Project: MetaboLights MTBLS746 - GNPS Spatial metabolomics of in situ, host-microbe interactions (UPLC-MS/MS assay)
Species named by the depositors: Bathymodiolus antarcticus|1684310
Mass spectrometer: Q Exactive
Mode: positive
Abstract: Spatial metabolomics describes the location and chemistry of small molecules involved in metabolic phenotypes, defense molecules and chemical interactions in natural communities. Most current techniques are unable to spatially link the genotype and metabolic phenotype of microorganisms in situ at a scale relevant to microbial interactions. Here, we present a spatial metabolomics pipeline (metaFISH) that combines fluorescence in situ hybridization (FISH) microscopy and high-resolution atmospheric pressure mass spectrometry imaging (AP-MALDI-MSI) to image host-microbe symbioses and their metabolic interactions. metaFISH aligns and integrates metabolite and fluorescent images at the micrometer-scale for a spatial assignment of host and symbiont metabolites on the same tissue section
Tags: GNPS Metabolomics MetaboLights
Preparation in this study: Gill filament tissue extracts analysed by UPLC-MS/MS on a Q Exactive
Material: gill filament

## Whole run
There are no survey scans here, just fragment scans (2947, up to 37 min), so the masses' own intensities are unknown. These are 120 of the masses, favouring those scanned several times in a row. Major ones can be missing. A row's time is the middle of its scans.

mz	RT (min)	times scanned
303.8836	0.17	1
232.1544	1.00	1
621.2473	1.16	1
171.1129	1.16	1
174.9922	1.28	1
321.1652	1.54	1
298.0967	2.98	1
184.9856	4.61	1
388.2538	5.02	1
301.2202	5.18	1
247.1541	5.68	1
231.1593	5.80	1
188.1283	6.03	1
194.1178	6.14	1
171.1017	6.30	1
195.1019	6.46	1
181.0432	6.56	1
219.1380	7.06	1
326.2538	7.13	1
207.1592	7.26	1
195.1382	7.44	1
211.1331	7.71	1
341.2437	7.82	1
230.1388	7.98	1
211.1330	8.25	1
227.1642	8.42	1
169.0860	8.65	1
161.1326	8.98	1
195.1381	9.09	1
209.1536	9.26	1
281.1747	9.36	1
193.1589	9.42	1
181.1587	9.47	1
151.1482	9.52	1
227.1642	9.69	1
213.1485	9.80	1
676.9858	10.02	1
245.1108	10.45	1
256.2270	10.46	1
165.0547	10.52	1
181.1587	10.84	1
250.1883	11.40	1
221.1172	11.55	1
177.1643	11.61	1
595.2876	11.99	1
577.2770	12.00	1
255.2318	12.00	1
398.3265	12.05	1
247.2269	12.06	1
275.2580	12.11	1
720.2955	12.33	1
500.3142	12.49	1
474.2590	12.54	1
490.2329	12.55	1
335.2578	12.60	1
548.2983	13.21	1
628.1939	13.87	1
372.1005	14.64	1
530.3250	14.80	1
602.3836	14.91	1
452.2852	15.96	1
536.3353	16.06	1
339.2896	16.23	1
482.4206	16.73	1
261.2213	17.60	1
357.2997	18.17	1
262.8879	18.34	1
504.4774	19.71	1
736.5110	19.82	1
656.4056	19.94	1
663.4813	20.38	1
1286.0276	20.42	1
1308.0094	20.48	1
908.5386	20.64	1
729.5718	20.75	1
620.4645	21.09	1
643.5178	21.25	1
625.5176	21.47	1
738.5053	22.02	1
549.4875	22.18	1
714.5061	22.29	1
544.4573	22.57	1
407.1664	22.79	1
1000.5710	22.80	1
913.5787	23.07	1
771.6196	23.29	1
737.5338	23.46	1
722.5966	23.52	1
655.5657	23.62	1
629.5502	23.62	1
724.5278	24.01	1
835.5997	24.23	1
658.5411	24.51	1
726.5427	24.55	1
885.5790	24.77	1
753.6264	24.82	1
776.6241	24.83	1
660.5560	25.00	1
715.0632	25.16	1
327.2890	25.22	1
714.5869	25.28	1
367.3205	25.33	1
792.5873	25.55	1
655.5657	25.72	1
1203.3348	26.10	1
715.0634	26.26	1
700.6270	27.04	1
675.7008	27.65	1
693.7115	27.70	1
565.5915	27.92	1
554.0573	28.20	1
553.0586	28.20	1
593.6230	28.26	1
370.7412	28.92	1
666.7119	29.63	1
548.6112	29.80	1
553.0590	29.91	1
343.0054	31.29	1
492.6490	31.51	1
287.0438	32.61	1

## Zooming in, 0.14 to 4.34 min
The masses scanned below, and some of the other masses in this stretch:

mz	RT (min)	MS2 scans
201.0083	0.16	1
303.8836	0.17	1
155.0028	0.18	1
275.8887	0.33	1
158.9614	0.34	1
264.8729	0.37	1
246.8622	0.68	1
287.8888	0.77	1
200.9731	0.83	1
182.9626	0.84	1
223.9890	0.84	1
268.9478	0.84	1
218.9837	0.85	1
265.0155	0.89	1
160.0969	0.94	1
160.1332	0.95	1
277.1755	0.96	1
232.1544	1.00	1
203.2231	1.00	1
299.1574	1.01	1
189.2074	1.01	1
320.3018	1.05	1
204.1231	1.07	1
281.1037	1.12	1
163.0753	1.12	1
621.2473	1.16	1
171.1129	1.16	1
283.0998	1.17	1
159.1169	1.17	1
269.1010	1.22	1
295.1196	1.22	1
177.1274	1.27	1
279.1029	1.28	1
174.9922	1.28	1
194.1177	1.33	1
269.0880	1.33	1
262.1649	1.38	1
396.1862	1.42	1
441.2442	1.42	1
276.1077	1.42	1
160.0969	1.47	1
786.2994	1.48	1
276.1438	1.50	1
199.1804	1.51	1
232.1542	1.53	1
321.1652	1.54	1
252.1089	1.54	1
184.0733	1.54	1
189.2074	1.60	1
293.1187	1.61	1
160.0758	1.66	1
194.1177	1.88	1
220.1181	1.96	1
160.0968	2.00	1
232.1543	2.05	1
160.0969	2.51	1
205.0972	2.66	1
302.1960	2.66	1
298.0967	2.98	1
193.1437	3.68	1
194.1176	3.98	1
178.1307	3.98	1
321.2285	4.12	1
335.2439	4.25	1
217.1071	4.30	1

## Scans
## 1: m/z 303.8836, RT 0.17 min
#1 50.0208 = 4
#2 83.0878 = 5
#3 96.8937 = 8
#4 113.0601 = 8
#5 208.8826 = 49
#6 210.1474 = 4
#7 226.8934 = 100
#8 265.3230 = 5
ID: Reads as inorganic or metal-containing ion. Estimated probability 0.80.

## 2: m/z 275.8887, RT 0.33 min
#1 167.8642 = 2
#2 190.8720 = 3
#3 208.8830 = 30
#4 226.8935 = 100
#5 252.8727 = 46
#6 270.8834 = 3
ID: Reads as inorganic or metal-containing ion. Estimated probability 0.80.

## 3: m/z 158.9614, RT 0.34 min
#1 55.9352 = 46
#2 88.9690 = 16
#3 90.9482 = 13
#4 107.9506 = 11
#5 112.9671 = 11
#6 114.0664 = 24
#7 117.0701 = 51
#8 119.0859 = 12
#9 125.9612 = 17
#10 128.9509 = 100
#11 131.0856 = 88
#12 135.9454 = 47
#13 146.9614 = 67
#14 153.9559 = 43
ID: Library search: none. No confident formula. Neutral losses: CH2O to 128.9509.

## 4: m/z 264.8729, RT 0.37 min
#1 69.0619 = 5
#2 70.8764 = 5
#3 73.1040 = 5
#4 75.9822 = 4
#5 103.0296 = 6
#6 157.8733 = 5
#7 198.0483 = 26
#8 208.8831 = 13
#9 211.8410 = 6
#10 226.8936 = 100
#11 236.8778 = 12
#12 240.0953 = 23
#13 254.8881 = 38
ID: Reads as inorganic or metal-containing ion. Estimated probability 0.80.

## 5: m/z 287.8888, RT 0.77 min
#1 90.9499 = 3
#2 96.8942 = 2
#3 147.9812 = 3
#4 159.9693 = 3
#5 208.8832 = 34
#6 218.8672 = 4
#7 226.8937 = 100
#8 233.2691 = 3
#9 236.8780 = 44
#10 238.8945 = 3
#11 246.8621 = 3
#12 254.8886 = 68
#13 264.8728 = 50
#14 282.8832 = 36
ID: Reads as inorganic or metal-containing ion. Estimated probability 0.80.

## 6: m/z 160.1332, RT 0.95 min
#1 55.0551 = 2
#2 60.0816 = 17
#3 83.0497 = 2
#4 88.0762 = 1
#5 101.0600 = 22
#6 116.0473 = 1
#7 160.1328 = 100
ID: Composition C8H18NO2+; not identified further. Estimated probability 1.00.

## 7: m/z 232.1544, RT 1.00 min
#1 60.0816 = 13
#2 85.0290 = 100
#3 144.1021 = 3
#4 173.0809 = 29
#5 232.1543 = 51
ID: Lipid CAR 4:0 (C11H22NO4, [M]+), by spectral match.

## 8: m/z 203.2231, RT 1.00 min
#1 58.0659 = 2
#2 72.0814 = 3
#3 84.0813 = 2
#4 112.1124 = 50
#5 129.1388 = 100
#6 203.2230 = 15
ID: Composition C10H27N4+; not identified further. Estimated probability 1.00. Class: Organonitrogen compounds.

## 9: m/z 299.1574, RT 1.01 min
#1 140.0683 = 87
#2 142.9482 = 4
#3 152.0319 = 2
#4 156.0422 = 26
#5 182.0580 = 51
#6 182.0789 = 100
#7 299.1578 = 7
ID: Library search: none. Candidate ion formulas, none certain: C12H24N2NaO5+, score 0.10.

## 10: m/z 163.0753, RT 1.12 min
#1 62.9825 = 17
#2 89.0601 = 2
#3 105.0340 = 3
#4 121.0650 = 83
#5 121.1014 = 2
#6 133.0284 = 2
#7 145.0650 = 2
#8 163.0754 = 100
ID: Composition C10H11O2+; not identified further. Estimated probability 1.00.

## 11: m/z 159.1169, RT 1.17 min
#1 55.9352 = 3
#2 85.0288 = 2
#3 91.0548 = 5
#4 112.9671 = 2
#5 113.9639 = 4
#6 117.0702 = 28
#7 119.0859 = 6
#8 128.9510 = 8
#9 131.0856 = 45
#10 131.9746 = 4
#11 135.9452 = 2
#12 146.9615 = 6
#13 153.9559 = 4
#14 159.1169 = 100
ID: Composition C12H15+; not identified further. Estimated probability 0.97.

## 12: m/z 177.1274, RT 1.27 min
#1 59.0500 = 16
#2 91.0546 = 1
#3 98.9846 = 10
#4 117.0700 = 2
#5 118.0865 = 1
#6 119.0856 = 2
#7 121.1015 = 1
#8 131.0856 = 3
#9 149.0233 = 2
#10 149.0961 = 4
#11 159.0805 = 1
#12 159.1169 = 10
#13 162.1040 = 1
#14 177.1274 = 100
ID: Composition C12H17O+; not identified further. Estimated probability 0.98.

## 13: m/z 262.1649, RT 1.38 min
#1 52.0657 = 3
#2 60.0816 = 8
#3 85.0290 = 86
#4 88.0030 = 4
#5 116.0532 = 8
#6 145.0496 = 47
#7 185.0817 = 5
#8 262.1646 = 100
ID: CAR 5:0;O, C12H23NO5, [M+H]+; acylcarnitine by its class-specific fragments.

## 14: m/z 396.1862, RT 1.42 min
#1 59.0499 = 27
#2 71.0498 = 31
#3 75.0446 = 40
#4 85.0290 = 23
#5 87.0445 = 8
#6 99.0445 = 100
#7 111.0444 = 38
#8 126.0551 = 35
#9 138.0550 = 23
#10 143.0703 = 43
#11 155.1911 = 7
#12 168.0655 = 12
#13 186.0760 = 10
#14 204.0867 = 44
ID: Ion C16H30NO10+, likely [M+H]+ of C16H29NO10; structure open. Estimated probability 0.77. Class: Organooxygen compounds.
Ranked candidates for C16H29NO10 [M+H]+: COC1C(OC2C(O)C(CO)OC(O)C2NC(C)=O)OC(C)C(O)C1OC (in silico) 0.10 | COC1C(OC2C(CO)OC(O)C(NC(C)=O)C2O)OC(C)C(O)C1OC (in silico) 0.04 | something else 0.86

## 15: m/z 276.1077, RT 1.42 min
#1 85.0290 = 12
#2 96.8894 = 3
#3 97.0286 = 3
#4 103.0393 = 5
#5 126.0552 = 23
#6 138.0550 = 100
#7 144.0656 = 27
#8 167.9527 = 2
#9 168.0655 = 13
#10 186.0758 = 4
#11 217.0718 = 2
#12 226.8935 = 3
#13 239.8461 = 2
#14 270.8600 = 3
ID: Composition C11H18NO7+; not identified further. Estimated probability 1.00.

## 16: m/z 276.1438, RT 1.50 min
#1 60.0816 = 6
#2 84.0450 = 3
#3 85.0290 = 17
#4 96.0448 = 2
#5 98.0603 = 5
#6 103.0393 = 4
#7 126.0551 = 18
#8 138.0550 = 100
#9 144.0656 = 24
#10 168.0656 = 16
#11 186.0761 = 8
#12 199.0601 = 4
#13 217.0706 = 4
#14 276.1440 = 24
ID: Composition C12H22NO6+; not identified further. Estimated probability 1.00.
Ranked candidates: CC(=O)NC1C(OC2CCC2)OC(CO)C(O)C1O as [M+H]+ 0.18 | CC(C)CC(NC(C=O)C(O)C(O)C(O)CO)C(=O)O as [M+H-H2O]+ 0.09 | something else 0.73

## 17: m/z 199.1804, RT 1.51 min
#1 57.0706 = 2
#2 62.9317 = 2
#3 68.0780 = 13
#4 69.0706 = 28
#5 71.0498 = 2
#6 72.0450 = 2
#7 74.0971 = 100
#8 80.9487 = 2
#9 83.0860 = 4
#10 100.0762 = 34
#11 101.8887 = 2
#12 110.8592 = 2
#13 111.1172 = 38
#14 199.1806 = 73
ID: Ion C11H23N2O+, likely [M+H]+ of C11H22N2O; structure open. Estimated probability 0.89. Class: Organic carbonic acids and derivatives.
Ranked candidates for C11H22N2O [M+H]+: 3-cyclohexyl-1,1-diethylurea, CCN(CC)C(=O)NC1CCCCC1 0.11 | something else 0.89

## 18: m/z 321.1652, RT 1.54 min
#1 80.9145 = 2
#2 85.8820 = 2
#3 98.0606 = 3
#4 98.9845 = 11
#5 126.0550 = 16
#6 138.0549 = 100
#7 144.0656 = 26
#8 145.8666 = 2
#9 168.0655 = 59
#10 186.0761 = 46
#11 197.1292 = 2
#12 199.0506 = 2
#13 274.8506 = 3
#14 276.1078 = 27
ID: Composition C13H25N2O7+; not identified further. Estimated probability 1.00. Class: Organooxygen compounds.

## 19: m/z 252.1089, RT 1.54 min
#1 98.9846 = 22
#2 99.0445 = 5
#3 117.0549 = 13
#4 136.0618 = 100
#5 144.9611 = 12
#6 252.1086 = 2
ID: Tentatively Deoxyadenosine, Nc1ncnc2c1ncn2C1CC(O)C(CO)O1 (C10H13N5O3, [M+H]+). Estimated probability 0.54.
Ranked candidates for C10H13N5O3 [M+H]+: Deoxyadenosine, Nc1ncnc2c1ncn2C1CC(O)C(CO)O1 0.54 | 5'-deoxyadenosine, CC1OC(n2cnc3c(N)ncnc32)C(O)C1O 0.05 | something else 0.41

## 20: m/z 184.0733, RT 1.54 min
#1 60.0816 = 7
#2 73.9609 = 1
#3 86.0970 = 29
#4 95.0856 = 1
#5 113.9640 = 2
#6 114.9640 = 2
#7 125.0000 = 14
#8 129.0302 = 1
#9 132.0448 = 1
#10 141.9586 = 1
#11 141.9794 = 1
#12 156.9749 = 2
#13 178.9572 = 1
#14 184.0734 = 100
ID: Composition C5H15NO4P+; not identified further. Estimated probability 1.00. Class: Organonitrogen compounds.

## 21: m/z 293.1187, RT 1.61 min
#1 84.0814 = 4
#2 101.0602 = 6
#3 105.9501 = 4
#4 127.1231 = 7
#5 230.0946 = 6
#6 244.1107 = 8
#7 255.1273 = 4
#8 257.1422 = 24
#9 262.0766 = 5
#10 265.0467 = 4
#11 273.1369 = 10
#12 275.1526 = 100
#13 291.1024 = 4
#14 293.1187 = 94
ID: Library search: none. No confident formula. Neutral losses: HCl to 257.1422. By mass alone: 101.0602 C5H9O2+.

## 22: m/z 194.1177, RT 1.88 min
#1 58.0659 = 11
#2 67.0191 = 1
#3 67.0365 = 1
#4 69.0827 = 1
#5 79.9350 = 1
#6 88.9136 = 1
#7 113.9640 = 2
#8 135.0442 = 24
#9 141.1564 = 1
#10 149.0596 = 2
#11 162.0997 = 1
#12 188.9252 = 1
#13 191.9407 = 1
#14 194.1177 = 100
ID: Ion C11H16NO2+, likely [M+H]+ of C11H15NO2; structure open. Estimated probability 0.97.
Ranked candidates for C11H15NO2 [M+H]+: 1,3-Benzodioxolylbutanamine, CCC(N)Cc1ccc2c(c1)OCO2 0.11 | CNC(C)Cc1cccc(C(=O)O)c1 (in silico) 0.03 | something else 0.86

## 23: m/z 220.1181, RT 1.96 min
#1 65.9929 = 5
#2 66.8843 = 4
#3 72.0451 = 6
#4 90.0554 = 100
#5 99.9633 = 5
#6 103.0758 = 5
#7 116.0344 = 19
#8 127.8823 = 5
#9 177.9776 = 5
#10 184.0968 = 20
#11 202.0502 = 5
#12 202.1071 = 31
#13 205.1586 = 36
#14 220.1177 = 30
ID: [M+H]+ of C9H17NO5, probably pantothenic acid, CC(C)(CO)C(O)C(=O)NCCC(=O)O. Estimated probability 0.86.
Ranked candidates for C9H17NO5 [M+H]+: pantothenic acid, CC(C)(CO)C(O)C(=O)NCCC(=O)O 0.86 | something else 0.14

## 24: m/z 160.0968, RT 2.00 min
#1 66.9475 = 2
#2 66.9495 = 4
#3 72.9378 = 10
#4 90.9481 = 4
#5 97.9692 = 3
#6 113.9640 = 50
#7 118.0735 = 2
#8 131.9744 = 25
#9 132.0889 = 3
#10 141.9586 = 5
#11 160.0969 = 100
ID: Best ion formula, uncertain: C7H14NO3+. The call may need more than this one scan.

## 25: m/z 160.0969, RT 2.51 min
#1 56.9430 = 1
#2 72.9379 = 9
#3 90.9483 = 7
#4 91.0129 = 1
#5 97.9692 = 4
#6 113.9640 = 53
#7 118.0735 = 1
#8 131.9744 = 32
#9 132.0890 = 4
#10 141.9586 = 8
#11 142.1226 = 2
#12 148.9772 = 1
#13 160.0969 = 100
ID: Best ion formula, uncertain: C7H14NO3+. The call may need more than this one scan.

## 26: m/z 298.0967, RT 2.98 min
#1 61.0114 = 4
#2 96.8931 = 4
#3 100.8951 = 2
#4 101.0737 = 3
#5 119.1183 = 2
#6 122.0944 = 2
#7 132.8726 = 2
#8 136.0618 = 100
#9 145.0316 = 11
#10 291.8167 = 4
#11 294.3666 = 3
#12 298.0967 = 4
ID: C11H15N5O3S, seen as [M+H]+; assigned to 5'-methylthioadenosine, CSCC1OC(n2cnc3c(N)ncnc32)C(O)C1O. Estimated probability 0.93. Class: 5'-deoxyribonucleosides.
Ranked candidates for C11H15N5O3S [M+H]+: 5'-methylthioadenosine, CSCC1OC(n2cnc3c(N)ncnc32)C(O)C1O 0.93 | something else 0.07

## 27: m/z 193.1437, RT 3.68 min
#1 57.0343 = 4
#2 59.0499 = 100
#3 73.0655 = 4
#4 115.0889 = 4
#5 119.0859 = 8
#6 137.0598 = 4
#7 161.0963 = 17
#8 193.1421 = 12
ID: Ion C9H21O4+, likely [M+H]+ of C9H20O4; structure open. Estimated probability 0.95. Class: Organooxygen compounds.
Ranked candidates for C9H20O4 [M+H]+: 2-[2-(2-hydroxypropoxy)propoxy]propan-1-ol, CC(O)COC(C)COC(C)CO 0.22 | 3-[3-(3-hydroxypropoxy)propoxy]propan-1-ol, OCCCOCCCOCCCO 0.08 | 1-[2-(2-hydroxypropoxy)propoxy]propan-2-ol, CC(O)COCC(C)OCC(C)O 0.03 | something else 0.67

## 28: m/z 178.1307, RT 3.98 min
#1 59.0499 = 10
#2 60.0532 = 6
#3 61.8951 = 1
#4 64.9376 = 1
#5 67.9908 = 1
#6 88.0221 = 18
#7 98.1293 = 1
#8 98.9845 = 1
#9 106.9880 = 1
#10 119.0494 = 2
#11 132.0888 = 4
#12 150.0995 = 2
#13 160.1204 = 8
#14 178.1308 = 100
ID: Composition C12H17O+; not identified further. The selected precursor is its M+1 isotope peak.

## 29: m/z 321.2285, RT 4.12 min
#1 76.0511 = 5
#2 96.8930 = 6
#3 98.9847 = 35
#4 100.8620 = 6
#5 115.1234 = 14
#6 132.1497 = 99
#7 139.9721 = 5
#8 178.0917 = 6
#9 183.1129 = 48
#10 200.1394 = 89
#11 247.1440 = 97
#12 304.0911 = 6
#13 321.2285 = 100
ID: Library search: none. Candidate ion formulas, none certain: C17H29N4O2+, score 0.66. The first would be C17H28N4O2 as [M+H]+. By mass alone: 132.1497 C6H18N3+, 115.1234 C6H15N2+.

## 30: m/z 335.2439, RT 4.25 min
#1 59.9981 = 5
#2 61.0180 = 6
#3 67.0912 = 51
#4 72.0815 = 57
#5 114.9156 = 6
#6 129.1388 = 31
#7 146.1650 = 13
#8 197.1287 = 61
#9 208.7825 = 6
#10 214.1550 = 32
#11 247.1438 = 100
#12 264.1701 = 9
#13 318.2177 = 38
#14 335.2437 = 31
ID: Best ion formula, uncertain: C18H31N4O2+. Estimated probability 0.65.
Ranked candidates for C18H30N4O2 [M+H]+: CC(C)N(C(=O)C(=O)NCCCNCCCCN)c1ccccc1 (in silico) 0.05 | CC(C)NC(=O)c1ccc(C(=O)NCCCNCCCCN)cc1 (in silico) 0.03 | CC(=O)NC(Cc1ccccc1)C(=O)NCCCNCCCCN (in silico) 0.03 | something else 0.89

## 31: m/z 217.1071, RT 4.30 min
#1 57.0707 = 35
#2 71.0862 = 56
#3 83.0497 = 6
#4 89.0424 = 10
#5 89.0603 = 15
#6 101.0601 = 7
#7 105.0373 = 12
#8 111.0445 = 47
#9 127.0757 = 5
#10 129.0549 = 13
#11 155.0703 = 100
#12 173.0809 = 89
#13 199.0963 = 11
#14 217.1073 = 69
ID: Composition C10H17O5+; not identified further. Estimated probability 0.99.

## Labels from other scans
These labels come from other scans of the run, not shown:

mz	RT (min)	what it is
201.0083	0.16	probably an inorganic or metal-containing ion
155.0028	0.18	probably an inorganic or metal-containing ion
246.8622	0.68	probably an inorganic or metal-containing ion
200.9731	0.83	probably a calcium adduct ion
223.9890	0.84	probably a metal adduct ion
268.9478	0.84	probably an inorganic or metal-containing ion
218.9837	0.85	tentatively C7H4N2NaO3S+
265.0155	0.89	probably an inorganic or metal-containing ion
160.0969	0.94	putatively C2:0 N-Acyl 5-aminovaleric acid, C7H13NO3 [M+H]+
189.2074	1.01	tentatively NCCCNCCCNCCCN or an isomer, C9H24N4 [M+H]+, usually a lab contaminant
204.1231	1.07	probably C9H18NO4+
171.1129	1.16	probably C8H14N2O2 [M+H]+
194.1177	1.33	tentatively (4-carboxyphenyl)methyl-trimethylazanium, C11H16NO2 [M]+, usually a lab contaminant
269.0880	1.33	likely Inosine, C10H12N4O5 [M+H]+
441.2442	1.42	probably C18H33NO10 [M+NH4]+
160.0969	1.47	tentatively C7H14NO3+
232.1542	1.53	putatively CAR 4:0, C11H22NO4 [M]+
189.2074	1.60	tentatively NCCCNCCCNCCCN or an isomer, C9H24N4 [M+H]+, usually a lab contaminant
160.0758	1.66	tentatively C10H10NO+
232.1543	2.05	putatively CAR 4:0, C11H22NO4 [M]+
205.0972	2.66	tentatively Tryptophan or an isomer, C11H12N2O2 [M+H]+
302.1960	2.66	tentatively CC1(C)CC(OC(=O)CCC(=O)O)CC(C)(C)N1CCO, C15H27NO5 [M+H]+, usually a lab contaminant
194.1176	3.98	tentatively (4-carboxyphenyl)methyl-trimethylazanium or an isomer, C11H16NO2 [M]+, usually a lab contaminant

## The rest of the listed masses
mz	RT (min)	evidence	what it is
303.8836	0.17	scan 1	probably an inorganic or metal-containing ion
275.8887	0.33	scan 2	probably an inorganic or metal-containing ion
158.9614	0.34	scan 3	not assigned
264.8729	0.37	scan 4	probably an inorganic or metal-containing ion
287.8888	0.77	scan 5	probably an inorganic or metal-containing ion
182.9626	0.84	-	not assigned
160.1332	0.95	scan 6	C8H18NO2+
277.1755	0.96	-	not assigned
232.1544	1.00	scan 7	putatively CAR 4:0, C11H22NO4 [M]+
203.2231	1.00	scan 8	C10H27N4+
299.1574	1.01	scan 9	not assigned
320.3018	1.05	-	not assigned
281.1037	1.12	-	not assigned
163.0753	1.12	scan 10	C10H11O2+
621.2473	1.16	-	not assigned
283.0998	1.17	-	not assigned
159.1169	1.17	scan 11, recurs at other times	C12H15+ (perhaps background, or a peak's tail)
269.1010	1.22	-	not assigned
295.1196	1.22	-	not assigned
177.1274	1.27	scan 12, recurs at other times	C12H17O+ (perhaps background, or a peak's tail)
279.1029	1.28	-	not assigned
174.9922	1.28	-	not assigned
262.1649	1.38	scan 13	CAR 5:0;O, C12H23NO5 [M+H]+
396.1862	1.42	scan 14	probably C16H29NO10 [M+H]+
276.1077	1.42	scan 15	C11H18NO7+
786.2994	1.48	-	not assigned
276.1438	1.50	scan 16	C12H22NO6+
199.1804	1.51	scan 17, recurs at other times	probably C11H22N2O [M+H]+ (perhaps background, or a peak's tail)
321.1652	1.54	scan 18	C13H25N2O7+
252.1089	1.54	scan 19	tentatively Deoxyadenosine, C10H13N5O3 [M+H]+
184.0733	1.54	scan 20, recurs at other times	C5H15NO4P+ (perhaps background, or a peak's tail)
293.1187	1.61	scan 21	not assigned
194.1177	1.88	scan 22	probably C11H15NO2 [M+H]+
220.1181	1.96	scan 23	likely pantothenic acid, C9H17NO5 [M+H]+
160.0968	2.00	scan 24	tentatively C7H14NO3+
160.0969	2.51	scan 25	tentatively C7H14NO3+
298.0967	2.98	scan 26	5'-methylthioadenosine, C11H15N5O3S [M+H]+
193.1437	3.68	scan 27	probably C9H20O4 [M+H]+
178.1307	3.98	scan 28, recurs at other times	perhaps an isotope peak of C12H17O+ (perhaps background, or a peak's tail)
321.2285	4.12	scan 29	not assigned
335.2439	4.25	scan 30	tentatively C18H31N4O2+
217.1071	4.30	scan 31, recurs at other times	C10H17O5+ (perhaps background, or a peak's tail)